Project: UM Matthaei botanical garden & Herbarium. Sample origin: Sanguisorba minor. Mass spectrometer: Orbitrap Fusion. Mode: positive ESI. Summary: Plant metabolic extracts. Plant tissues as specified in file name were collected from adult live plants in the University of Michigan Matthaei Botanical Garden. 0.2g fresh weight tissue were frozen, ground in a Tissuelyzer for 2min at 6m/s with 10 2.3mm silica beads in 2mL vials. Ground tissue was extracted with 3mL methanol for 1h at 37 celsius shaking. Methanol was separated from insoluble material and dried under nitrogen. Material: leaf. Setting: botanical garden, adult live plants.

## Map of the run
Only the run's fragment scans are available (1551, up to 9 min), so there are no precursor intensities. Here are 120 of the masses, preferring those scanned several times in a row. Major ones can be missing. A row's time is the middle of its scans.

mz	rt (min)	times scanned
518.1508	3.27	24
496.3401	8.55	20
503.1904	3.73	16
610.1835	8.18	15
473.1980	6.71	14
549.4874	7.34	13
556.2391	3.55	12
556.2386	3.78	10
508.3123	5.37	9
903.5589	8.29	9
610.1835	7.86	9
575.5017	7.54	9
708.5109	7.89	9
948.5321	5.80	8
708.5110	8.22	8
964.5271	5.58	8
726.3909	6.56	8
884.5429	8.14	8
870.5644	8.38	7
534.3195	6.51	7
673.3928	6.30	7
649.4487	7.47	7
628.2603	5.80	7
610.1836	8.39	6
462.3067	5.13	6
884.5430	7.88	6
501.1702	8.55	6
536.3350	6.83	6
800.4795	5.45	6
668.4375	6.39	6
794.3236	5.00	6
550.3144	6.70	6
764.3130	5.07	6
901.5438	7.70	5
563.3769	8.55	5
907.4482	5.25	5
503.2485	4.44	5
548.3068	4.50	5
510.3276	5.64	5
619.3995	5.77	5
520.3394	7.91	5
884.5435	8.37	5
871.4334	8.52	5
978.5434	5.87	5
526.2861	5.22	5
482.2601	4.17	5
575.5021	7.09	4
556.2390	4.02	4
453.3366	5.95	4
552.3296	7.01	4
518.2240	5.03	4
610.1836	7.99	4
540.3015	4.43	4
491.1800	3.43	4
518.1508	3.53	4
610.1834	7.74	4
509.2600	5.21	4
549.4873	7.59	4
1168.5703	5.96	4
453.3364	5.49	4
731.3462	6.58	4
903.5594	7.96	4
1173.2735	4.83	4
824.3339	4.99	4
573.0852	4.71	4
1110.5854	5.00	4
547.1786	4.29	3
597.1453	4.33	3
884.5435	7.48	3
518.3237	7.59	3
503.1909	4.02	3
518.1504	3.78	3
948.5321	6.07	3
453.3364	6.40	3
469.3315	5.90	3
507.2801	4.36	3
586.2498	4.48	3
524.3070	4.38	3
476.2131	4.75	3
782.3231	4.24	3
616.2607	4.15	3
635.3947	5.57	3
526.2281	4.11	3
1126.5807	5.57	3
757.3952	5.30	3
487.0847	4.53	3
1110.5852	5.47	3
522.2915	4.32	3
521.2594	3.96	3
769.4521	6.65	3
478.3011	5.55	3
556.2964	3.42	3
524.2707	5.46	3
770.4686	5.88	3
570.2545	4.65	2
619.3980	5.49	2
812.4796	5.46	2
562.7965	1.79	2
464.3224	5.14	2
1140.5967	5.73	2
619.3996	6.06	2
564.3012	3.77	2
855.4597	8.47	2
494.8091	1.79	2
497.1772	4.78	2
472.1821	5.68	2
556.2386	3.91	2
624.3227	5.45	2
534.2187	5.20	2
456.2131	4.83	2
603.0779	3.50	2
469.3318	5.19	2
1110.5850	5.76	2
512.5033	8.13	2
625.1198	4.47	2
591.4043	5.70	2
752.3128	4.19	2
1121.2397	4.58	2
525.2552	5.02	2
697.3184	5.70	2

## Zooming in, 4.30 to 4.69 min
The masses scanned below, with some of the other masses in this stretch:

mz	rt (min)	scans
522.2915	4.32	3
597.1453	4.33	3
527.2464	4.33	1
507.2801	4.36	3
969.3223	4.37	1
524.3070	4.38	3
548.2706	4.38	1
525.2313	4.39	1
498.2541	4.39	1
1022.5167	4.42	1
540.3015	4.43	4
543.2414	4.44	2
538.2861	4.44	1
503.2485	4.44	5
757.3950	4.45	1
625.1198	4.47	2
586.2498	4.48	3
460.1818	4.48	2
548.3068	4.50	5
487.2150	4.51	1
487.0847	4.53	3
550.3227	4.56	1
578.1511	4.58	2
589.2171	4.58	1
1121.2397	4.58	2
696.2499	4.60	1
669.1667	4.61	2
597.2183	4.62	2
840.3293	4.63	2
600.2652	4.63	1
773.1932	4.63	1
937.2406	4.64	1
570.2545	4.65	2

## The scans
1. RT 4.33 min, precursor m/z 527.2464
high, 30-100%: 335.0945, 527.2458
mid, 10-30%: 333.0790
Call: Best ion formula, uncertain: C24H40NaO11+. Confidence 0.54.
Peak assignments:
- 333.0790 C11H18NaO10+
- 335.0945 C11H20NaO10+
- 527.2458 C24H40NaO11+ precursor

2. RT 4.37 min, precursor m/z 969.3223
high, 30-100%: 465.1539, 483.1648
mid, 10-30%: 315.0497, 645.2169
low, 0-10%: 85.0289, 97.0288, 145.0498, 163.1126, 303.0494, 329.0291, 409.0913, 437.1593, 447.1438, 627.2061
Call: Best ion formula, uncertain: C44H57O24+. Confidence 0.77.
Peak assignments:
- 85.0289 C4H5O2+
- 145.0498 C6H9O4+
- 163.1126 C11H15O+
- 303.0494 C15H11O7+
- 315.0497 C16H11O7+
- 409.0913 C22H17O8+
- 447.1438 C26H23O7+
- 465.1539 C26H25O8+
- 483.1648 C26H27O9+
- 627.2061 C32H35O13+
- 645.2169 C32H37O14+

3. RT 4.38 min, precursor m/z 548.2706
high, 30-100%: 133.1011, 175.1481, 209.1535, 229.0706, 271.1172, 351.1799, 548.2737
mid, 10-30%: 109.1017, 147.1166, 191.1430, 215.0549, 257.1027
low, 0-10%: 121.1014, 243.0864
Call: Ion C25H42NO12+, likely [M+NH4]+ of C25H38O12; structure open. Confidence 0.88.
Peak assignments:
- 109.1017 C8H13+
- 121.1014 C9H13+
- 133.1011 C10H13+
- 147.1166 C11H15+
- 175.1481 C13H19+
- 191.1430 C13H19O+
- 209.1535 C13H21O2+
- 215.0549 C9H11O6+
- 229.0706 C10H13O6+
- 243.0864 C11H15O6+
- 257.1027 C12H17O6+
- 271.1172 C13H19O6+
- 351.1799 C19H27O6+
- 548.2737 C25H42NO12+ precursor

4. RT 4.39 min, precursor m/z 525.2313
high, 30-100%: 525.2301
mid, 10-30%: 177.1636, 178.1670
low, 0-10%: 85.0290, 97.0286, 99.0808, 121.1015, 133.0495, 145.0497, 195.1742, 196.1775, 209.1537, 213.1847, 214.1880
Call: Best ion formula, uncertain: C24H38NaO11+. This ion alone may not settle the call.

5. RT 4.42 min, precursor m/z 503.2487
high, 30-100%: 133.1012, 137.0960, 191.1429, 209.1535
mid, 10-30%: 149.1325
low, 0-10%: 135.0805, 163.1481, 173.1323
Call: Composition C24H39O11+; not identified further. Confidence 1.00. Likely class: Fatty Acyls.
Peak assignments:
- 133.1012 C10H13+
- 135.0805 C9H11O+
- 137.0960 C9H13O+
- 149.1325 C11H17+
- 173.1323 C13H17+
- 191.1429 C13H19O+
- 209.1535 C13H21O2+

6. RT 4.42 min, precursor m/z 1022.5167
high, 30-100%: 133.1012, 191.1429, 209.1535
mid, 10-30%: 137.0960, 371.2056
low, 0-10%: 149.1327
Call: Best ion formula, uncertain: C48H80NO22+. Confidence 0.78.
Peak assignments:
- 133.1012 C10H13+
- 137.0960 C9H13O+
- 191.1429 C13H19O+
- 209.1535 C13H21O2+
- 371.2056 C19H31O7+

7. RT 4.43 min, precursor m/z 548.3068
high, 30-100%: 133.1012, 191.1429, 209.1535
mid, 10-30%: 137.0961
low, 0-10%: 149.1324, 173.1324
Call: Composition C26H46NO11+; not identified further. Confidence 0.99. Likely class: Fatty Acyls.
Peak assignments:
- 133.1012 C10H13+
- 137.0961 C9H13O+
- 149.1324 C11H17+
- 191.1429 C13H19O+
- 209.1535 C13H21O2+

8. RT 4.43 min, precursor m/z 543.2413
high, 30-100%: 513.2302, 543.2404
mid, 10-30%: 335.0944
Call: Best ion formula, uncertain: C24H40NaO12+. Confidence 0.87.
Peak assignments:
- 335.0944 C11H20NaO10+
- 513.2302 C23H38NaO11+ (loss of CH2O)
- 543.2404 C24H40NaO12+ precursor

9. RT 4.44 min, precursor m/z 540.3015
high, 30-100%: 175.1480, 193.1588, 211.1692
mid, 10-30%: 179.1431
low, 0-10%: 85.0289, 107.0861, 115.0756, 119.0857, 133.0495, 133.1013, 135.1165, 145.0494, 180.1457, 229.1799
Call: Ion C24H46NO12+, likely [M+NH4]+ of C24H42O12; structure open. Confidence 0.96.
Peak assignments:
- 85.0289 C4H5O2+
- 107.0861 C8H11+
- 115.0756 C6H11O2+
- 119.0857 C9H11+
- 133.0495 C5H9O4+
- 133.1013 C10H13+
- 135.1165 C10H15+
- 145.0494 C6H9O4+
- 175.1480 C13H19+
- 179.1431 C12H19O+
- 193.1588 C13H21O+
- 211.1692 C13H23O2+
- 229.1799 C13H25O3+

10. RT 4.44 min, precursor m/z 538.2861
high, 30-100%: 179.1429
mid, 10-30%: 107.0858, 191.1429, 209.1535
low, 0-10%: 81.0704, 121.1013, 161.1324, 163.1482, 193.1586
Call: Ion C24H44NO12+, likely [M+NH4]+ of C24H40O12; structure open. Confidence 0.98.
Peak assignments:
- 81.0704 C6H9+
- 107.0858 C8H11+
- 121.1013 C9H13+
- 161.1324 C12H17+
- 163.1482 C12H19+
- 179.1429 C12H19O+
- 191.1429 C13H19O+
- 209.1535 C13H21O2+

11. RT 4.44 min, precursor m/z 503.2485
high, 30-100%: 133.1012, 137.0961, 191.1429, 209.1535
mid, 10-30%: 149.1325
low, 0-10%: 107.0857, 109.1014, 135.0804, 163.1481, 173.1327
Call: Composition C24H39O11+; not identified further. Confidence 1.00. Likely class: Fatty Acyls.
Peak assignments:
- 107.0857 C8H11+
- 133.1012 C10H13+
- 135.0804 C9H11O+
- 137.0961 C9H13O+
- 149.1325 C11H17+
- 173.1327 C13H17+
- 191.1429 C13H19O+
- 209.1535 C13H21O2+

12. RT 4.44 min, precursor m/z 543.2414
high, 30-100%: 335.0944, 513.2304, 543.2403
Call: Best ion formula, uncertain: C24H40NaO12+. Confidence 0.87.
Peak assignments:
- 335.0944 C11H20NaO10+
- 513.2304 C23H38NaO11+ (loss of CH2O)
- 543.2403 C24H40NaO12+ precursor

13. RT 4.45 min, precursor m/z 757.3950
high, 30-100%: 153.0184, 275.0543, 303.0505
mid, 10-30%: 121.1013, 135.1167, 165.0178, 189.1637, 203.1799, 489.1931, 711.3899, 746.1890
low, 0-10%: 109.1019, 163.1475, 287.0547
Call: Mass differences fit CH2O2 to 711.3899. Fragments with one fitting formula: 135.1167 C10H15+, 121.1013 C9H13+, 109.1019 C8H13+.

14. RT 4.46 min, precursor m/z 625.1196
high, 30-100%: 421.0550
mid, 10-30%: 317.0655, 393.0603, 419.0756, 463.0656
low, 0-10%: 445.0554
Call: Mass differences fit C6H10O5 to 463.0656. Formula candidates: C30H25O15+ 0.86. If right, neutral C30H24O15, [M+H]+. Assuming C30H25O15+: fragment formulas: 463.0656 C24H15O10+, 445.0554 C24H13O9+, 421.0550 C22H13O9+, 419.0756 C23H15O8+, 393.0603 C21H13O8+, 317.0655 C16H13O7+.

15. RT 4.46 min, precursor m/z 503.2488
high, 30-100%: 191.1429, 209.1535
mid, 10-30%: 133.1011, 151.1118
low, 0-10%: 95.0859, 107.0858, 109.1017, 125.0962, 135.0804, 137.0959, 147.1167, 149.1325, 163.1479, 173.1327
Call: Composition C24H39O11+; not identified further. Confidence 0.99. Likely class: Fatty Acyls.
Peak assignments:
- 95.0859 C7H11+
- 107.0858 C8H11+
- 109.1017 C8H13+
- 133.1011 C10H13+
- 137.0959 C9H13O+
- 149.1325 C11H17+
- 151.1118 C10H15O+
- 163.1479 C12H19+
- 173.1327 C13H17+
- 191.1429 C13H19O+
- 209.1535 C13H21O2+

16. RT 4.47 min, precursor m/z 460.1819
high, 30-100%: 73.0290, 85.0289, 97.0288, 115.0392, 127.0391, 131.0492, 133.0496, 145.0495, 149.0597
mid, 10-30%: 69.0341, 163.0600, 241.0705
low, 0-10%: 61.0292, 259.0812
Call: Level 3: related to the [M+NH4]+ ion of 2-(4-Methoxyphenyl)ethyl 6-O-alpha-L-arabinopyranosyl-beta-D-glucopyranoside, COc1ccc(CCOC2OC(COC3OCC(O)C(O)C3O)C(O)C(O)C2O)cc1, with -H4 (-4.0313 Da). (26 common, 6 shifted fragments) Ion C20H30NO11+, neutral C20H26O11. The link is tentative.
Peak assignments:
- 61.0292 C2H5O2+
- 69.0341 C4H5O+
- 73.0290 C3H5O2+
- 85.0289 C4H5O2+
- 97.0288 C5H5O2+
- 115.0392 C5H7O3+
- 127.0391 C6H7O3+
- 131.0492 C9H7O+
- 133.0496 C5H9O4+
- 145.0495 C6H9O4+
- 149.0597 C9H9O2+
- 163.0600 C6H11O5+
- 241.0705 C11H13O6+
- 259.0812 C11H15O7+

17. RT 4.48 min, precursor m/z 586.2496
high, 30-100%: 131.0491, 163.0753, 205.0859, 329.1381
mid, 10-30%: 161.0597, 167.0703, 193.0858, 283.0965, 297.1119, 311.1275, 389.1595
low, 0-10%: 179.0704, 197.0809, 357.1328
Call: Tentatively COc1cc(C=CCO)ccc1OC(CO)C(OC1OC(CO)C(O)C(O)C1O)c1cc(OC)c(O)c(OC)c1 or a related isomer (C27H36O13, [M+NH4]+). Confidence 0.51.
Peak assignments:
- 131.0491 C9H7O+
- 161.0597 C10H9O2+
- 163.0753 C10H11O2+
- 167.0703 C9H11O3+
- 179.0704 C10H11O3+
- 193.0858 C11H13O3+
- 197.0809 C10H13O4+
- 205.0859 C12H13O3+
- 283.0965 C17H15O4+
- 297.1119 C18H17O4+
- 311.1275 C19H19O4+
- 329.1381 C19H21O5+
- 389.1595 C21H25O7+
Ranked candidates for C27H36O13 [M+NH4]+:
- COc1cc(C=CCO)ccc1OC(CO)C(OC1OC(CO)C(O)C(O)C1O)c1cc(OC)c(O)c(OC)c1, p=32%
- COc1cc(C=CCO)ccc1OC(CO)C(O)c1cc(OC)c(OC2OC(CO)C(O)C(O)C2O)c(OC)c1, p=7%
- other, p=61%

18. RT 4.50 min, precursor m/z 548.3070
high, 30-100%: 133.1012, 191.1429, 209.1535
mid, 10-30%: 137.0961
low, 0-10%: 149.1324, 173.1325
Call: Ion C26H46NO11+, likely [M+NH4]+ of C26H42O11; structure open. Confidence 0.99. Likely class: Fatty Acyls.
Peak assignments:
- 133.1012 C10H13+
- 137.0961 C9H13O+
- 149.1324 C11H17+
- 191.1429 C13H19O+
- 209.1535 C13H21O2+

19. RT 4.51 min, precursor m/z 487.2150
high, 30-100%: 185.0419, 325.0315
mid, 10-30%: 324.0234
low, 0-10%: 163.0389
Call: Best ion formula, uncertain: C23H35O11+. This scan alone may not settle the call.

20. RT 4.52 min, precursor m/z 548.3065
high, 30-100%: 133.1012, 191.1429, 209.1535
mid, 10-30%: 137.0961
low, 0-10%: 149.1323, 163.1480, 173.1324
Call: Ion C26H46NO11+, likely [M+NH4]+ of C26H42O11; structure open. Confidence 0.99. Likely class: Fatty Acyls.
Peak assignments:
- 133.1012 C10H13+
- 137.0961 C9H13O+
- 149.1323 C11H17+
- 191.1429 C13H19O+
- 209.1535 C13H21O2+

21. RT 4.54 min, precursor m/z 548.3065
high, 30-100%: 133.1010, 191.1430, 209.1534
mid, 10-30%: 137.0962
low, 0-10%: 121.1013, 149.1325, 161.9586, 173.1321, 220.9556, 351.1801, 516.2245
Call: Ion C26H46NO11+, likely [M+NH4]+ of C26H42O11; structure open. Confidence 0.98. Likely class: Fatty Acyls.
Peak assignments:
- 121.1013 C9H13+
- 133.1010 C10H13+
- 137.0962 C9H13O+
- 149.1325 C11H17+
- 173.1321 C13H17+
- 191.1430 C13H19O+
- 209.1534 C13H21O2+

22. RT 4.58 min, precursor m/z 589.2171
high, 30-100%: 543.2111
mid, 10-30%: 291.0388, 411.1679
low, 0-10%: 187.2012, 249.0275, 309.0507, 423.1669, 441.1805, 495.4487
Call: Mass differences fit CH2O2 to 543.2111. Formula candidates: C23H41O15S+ 0.45; C32H33N2O9+ 0.18.

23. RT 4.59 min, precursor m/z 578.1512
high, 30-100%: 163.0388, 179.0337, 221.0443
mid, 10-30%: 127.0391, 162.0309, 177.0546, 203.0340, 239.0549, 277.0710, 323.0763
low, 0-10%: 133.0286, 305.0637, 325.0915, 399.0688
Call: Ion C26H28NO14+, likely [M+NH4]+ of C26H24O14; structure open. Confidence 0.99.
Peak assignments:
- 127.0391 C6H7O3+
- 133.0286 C8H5O2+
- 162.0309 C9H6O3+•
- 163.0388 C9H7O3+
- 177.0546 C10H9O3+
- 179.0337 C9H7O4+
- 203.0340 C11H7O4+
- 221.0443 C11H9O5+
- 239.0549 C11H11O6+
- 277.0710 C14H13O6+
- 323.0763 C15H15O8+
- 325.0915 C15H17O8+

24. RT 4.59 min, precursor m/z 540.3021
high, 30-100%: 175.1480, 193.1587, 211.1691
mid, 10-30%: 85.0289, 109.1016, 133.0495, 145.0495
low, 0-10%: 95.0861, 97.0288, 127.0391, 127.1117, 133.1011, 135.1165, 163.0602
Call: Ion C24H46NO12+, likely [M+NH4]+ of C24H42O12; structure open. Confidence 0.97.
Peak assignments:
- 85.0289 C4H5O2+
- 95.0861 C7H11+
- 97.0288 C5H5O2+
- 109.1016 C8H13+
- 127.0391 C6H7O3+
- 127.1117 C8H15O+
- 133.0495 C5H9O4+
- 133.1011 C10H13+
- 135.1165 C10H15+
- 145.0495 C6H9O4+
- 163.0602 C6H11O5+
- 175.1480 C13H19+
- 193.1587 C13H21O+
- 211.1691 C13H23O2+

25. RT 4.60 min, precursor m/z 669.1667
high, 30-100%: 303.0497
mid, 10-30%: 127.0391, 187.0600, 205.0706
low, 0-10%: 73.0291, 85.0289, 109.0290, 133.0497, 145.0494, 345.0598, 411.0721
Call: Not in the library, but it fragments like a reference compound (O=c1c(OC2OC(CO)C(OC3OC(CO)C(O)C(O)C3O)C(O)C2O)c(-c2ccc(O)c(O)c2)oc2cc(O)cc(O)c12) offset by +42.0106 = +C2H2O. 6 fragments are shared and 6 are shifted. That gives C29H32O18 ([M+H]+). The scaffold is a hypothesis.
Peak assignments:
- 73.0291 C3H5O2+
- 85.0289 C4H5O2+
- 109.0290 C6H5O2+
- 127.0391 C6H7O3+
- 133.0497 C5H9O4+
- 145.0494 C6H9O4+
- 187.0600 C8H11O5+
- 205.0706 C8H13O6+
- 303.0497 C15H11O7+
- 345.0598 C17H13O8+

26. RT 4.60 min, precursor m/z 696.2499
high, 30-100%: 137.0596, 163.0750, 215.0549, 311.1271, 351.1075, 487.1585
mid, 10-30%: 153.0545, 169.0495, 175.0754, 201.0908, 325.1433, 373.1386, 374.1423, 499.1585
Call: Ion C32H42NO16+, likely [M+NH4]+ of C32H38O16; structure open. Confidence 0.72.
Peak assignments:
- 137.0596 C8H9O2+
- 153.0545 C8H9O3+
- 163.0750 C10H11O2+
- 169.0495 C8H9O4+
- 175.0754 C11H11O2+
- 201.0908 C13H13O2+
- 215.0549 C9H11O6+
- 311.1271 C19H19O4+
- 325.1433 C20H21O4+
- 351.1075 C17H19O8+
- 373.1386 C16H23NO9+•
- 487.1585 C25H27O10+
- 499.1585 C26H27O10+

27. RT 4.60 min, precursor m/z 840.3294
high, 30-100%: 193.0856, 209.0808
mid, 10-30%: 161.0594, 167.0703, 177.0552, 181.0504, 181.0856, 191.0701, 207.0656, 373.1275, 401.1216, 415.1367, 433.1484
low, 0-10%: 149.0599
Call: Ion C39H54NO19+, likely [M+NH4]+ of C39H50O19; structure open. Confidence 0.79.
Peak assignments:
- 149.0599 C9H9O2+
- 161.0594 C10H9O2+
- 167.0703 C9H11O3+
- 177.0552 C10H9O3+
- 181.0504 C9H9O4+
- 181.0856 C10H13O3+
- 191.0701 C11H11O3+
- 193.0856 C11H13O3+
- 207.0656 C11H11O4+
- 209.0808 C11H13O4+
- 373.1275 C20H21O7+
- 401.1216 C21H21O8+
- 415.1367 C32H17N+•
- 433.1484 C22H25O9+

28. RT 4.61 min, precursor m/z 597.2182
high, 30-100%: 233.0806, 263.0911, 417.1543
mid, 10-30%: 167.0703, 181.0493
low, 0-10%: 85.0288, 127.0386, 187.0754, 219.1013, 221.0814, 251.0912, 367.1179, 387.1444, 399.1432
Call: Tentatively COc1cc(C(=O)C2COC(c3cc(OC)c(OC4OC(CO)C(O)C(O)C4O)c(OC)c3)C2CO)cc(OC)c1O or a related isomer (C28H36O14, [M+H]+). Confidence 0.52. Likely class: Lignan glycosides.
Peak assignments:
- 127.0386 C6H7O3+
- 167.0703 C9H11O3+
- 181.0493 C9H9O4+
- 187.0754 C12H11O2+
- 221.0814 C12H13O4+
- 233.0806 C13H13O4+
- 263.0911 C14H15O5+
- 387.1444 C21H23O7+
- 399.1432 C22H23O7+
- 417.1543 C22H25O8+

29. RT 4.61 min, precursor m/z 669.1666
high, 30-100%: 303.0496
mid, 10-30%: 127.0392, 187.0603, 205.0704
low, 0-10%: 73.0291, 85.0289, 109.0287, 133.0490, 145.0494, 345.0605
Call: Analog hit: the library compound | O=c1c(OC2OC(CO)C(OC3OC(CO)C(O)C(O)C3O)C(O)C2O)c(-c2ccc(O)c(O)c2)oc2cc(O)cc(O)c12 | [M+H]+ | delta +42.0106 | +C2H2O. (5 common, 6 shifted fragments) Likely C29H32O18, observed as [M+H]+. Treat the relationship as a lead only.
Peak assignments:
- 73.0291 C3H5O2+
- 85.0289 C4H5O2+
- 109.0287 C6H5O2+
- 127.0392 C6H7O3+
- 133.0490 C5H9O4+
- 145.0494 C6H9O4+
- 187.0603 C8H11O5+
- 205.0704 C8H13O6+
- 303.0496 C15H11O7+
- 345.0605 C17H13O8+

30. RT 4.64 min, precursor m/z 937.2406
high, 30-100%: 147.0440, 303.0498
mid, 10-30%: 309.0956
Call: Best ion formula, uncertain: C45H45O22+. Confidence 0.79.
Peak assignments:
- 147.0440 C9H7O2+
- 303.0498 C15H11O7+

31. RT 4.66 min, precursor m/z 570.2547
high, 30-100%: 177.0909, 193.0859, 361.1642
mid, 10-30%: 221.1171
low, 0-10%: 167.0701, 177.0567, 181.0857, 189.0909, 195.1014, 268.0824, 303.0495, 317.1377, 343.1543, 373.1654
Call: Tentatively COc1cc(C2Oc3c(OC)cc(CCCO)cc3C2COC2OC(CO)C(O)C(O)C2O)cc(OC)c1O or a related isomer (C27H36O12, [M+NH4]+). Confidence 0.52. Likely class: 2-arylbenzofuran flavonoids.
Peak assignments:
- 167.0701 C9H11O3+
- 177.0909 C11H13O2+
- 181.0857 C10H13O3+
- 189.0909 C12H13O2+
- 193.0859 C11H13O3+
- 195.1014 C11H15O3+
- 221.1171 C13H17O3+
- 303.0495 C15H11O7+
- 317.1377 C18H21O5+
- 343.1543 C20H23O5+
- 361.1642 C20H25O6+
Ranked candidates for C27H36O12 [M+NH4]+:
- COc1cc(C2Oc3c(OC)cc(CCCO)cc3C2COC2OC(CO)C(O)C(O)C2O)cc(OC)c1O, p=25%
- other, p=75%

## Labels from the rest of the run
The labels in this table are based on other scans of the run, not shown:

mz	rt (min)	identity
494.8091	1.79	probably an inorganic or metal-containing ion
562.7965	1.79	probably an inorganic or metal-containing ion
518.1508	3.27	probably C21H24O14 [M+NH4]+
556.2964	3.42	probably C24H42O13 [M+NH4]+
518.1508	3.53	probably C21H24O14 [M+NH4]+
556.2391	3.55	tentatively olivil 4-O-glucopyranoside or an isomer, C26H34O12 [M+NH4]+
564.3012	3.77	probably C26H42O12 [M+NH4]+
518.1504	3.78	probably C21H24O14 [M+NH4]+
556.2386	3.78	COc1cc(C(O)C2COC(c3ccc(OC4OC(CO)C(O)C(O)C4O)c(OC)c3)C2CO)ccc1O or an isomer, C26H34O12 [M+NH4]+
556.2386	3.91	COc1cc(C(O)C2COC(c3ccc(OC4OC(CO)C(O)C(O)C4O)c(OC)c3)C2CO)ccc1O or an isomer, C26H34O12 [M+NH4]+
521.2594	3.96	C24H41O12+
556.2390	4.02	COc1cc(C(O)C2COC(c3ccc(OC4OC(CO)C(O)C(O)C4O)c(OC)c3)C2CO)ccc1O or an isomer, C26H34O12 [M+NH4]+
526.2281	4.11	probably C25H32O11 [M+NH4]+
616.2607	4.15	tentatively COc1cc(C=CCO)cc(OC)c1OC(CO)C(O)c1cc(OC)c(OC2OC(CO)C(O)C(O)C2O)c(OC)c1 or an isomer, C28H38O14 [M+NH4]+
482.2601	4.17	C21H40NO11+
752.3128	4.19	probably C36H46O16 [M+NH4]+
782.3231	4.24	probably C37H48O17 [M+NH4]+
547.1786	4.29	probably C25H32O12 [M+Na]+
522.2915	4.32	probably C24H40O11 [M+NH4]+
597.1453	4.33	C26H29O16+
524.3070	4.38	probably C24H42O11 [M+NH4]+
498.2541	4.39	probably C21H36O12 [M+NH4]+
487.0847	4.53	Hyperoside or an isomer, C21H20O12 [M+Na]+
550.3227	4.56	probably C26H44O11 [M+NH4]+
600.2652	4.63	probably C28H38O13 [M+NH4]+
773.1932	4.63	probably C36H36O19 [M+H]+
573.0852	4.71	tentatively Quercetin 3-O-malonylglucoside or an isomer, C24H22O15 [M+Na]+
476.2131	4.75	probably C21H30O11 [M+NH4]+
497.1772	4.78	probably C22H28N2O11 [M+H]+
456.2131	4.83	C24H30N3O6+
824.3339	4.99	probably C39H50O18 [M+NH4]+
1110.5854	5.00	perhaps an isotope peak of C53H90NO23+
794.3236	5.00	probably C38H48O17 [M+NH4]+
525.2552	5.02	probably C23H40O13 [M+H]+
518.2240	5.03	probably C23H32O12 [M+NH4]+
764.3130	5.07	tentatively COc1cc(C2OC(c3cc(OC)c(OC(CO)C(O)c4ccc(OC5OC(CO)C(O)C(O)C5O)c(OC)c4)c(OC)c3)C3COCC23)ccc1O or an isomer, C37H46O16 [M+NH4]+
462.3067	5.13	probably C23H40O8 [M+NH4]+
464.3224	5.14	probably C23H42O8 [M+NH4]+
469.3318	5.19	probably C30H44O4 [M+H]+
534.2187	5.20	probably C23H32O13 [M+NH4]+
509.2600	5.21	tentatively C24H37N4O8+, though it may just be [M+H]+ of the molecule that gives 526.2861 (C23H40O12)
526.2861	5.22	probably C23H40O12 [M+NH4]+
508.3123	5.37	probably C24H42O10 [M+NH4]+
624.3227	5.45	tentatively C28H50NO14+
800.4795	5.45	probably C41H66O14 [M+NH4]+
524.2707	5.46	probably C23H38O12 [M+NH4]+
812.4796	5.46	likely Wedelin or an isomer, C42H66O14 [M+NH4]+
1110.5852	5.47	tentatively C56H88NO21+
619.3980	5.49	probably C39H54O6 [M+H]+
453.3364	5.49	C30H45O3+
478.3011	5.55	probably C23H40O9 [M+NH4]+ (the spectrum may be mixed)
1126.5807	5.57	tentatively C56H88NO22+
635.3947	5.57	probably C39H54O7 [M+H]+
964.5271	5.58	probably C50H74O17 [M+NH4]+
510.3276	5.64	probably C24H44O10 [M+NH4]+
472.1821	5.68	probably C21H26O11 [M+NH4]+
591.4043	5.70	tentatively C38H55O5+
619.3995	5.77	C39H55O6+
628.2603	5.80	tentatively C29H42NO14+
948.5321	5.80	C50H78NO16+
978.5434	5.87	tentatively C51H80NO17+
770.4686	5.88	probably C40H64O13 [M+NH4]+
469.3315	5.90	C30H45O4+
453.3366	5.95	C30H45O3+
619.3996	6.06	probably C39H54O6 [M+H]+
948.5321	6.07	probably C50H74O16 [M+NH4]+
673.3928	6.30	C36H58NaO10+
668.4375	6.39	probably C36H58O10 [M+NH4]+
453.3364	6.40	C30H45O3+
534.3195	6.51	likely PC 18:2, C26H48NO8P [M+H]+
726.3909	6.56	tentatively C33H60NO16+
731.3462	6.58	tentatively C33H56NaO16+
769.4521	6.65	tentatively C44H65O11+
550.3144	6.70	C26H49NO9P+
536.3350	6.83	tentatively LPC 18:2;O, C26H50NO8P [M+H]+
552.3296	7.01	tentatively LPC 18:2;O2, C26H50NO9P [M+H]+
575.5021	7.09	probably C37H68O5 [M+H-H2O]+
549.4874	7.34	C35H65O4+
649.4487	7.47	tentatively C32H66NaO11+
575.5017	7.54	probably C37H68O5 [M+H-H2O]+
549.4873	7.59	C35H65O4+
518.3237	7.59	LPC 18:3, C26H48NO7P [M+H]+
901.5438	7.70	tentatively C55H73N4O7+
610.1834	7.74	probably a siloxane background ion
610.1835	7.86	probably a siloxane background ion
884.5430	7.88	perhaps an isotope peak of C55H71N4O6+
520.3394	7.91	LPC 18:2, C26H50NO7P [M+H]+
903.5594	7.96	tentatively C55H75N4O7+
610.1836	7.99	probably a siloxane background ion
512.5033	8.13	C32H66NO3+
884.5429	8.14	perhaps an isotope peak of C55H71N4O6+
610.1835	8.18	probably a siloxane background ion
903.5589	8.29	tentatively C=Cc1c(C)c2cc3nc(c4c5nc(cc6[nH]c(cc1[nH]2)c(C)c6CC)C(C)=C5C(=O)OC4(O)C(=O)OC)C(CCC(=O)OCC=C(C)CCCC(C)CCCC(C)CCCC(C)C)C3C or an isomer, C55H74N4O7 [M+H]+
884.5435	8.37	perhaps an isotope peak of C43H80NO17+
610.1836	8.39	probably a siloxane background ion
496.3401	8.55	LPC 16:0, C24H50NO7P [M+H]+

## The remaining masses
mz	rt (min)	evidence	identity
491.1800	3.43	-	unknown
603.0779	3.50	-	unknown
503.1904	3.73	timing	probably [M+H-2H2O]+ of the molecule that gives 556.2386 (C26H34O12)
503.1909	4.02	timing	probably [M+H-2H2O]+ of the molecule that gives 556.2390 (C26H34O12)
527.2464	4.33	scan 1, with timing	probably [M+Na]+ of the molecule that gives 522.2915 (C24H40O11)
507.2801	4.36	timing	probably [M+H]+ of the molecule that gives 524.3070 (C24H42O11)
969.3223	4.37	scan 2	tentatively C44H57O24+
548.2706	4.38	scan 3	probably C25H38O12 [M+NH4]+
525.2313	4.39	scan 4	tentatively C24H38NaO11+
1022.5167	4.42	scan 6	tentatively C48H80NO22+
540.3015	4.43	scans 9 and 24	probably C24H42O12 [M+NH4]+
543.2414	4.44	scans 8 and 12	tentatively C24H40NaO12+
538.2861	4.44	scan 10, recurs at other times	probably C24H40O12 [M+NH4]+ (perhaps background, or a peak's tail)
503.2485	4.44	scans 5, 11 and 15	C24H39O11+
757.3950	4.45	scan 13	unknown
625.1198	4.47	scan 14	unknown
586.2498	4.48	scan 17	tentatively COc1cc(C=CCO)ccc1OC(CO)C(OC1OC(CO)C(O)C(O)C1O)c1cc(OC)c(O)c(OC)c1 or an isomer, C27H36O13 [M+NH4]+
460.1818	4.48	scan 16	probably C20H26O11 [M+NH4]+
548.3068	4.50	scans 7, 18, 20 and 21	probably C26H42O11 [M+NH4]+
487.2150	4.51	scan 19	tentatively C23H35O11+
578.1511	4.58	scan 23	probably C26H24O14 [M+NH4]+
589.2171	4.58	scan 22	unknown
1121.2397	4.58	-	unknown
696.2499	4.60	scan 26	probably C32H38O16 [M+NH4]+
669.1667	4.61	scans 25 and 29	probably C29H32O18 [M+H]+
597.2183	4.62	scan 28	tentatively COc1cc(C(=O)C2COC(c3cc(OC)c(OC4OC(CO)C(O)C(O)C4O)c(OC)c3)C2CO)cc(OC)c1O or an isomer, C28H36O14 [M+H]+
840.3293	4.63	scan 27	probably C39H50O19 [M+NH4]+
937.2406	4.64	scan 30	tentatively C45H45O22+
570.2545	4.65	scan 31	tentatively COc1cc(C2Oc3c(OC)cc(CCCO)cc3C2COC2OC(CO)C(O)C(O)C2O)cc(OC)c1O or an isomer, C27H36O12 [M+NH4]+
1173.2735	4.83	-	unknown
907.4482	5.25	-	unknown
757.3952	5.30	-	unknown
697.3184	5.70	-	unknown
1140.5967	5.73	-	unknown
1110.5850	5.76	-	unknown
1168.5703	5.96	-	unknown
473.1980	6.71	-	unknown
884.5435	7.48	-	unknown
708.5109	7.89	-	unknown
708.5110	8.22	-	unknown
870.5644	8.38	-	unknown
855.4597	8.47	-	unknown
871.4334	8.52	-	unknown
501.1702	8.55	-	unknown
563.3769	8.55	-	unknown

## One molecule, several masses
- At 3.78 min, 2 masses probably come from one molecule, COc1cc(C(O)C2COC(c3ccc(OC4OC(CO)C(O)C(O)C4O)c(OC)c3)C2CO)ccc1O or an isomer (C26H34O12): 556.2386 [M+NH4]+ and 503.1904 [M+H-2H2O]+.
- At 4.02 min, 2 masses probably come from one molecule, COc1cc(C(O)C2COC(c3ccc(OC4OC(CO)C(O)C(O)C4O)c(OC)c3)C2CO)ccc1O or an isomer (C26H34O12): 556.2390 [M+NH4]+ and 503.1909 [M+H-2H2O]+.
- At 4.32 min, 2 masses probably come from one molecule, C24H40O11: 522.2915 [M+NH4]+ and 527.2464 [M+Na]+.
- At 4.38 min, 2 masses probably come from one molecule, C24H42O11: 524.3070 [M+NH4]+ and 507.2801 [M+H]+.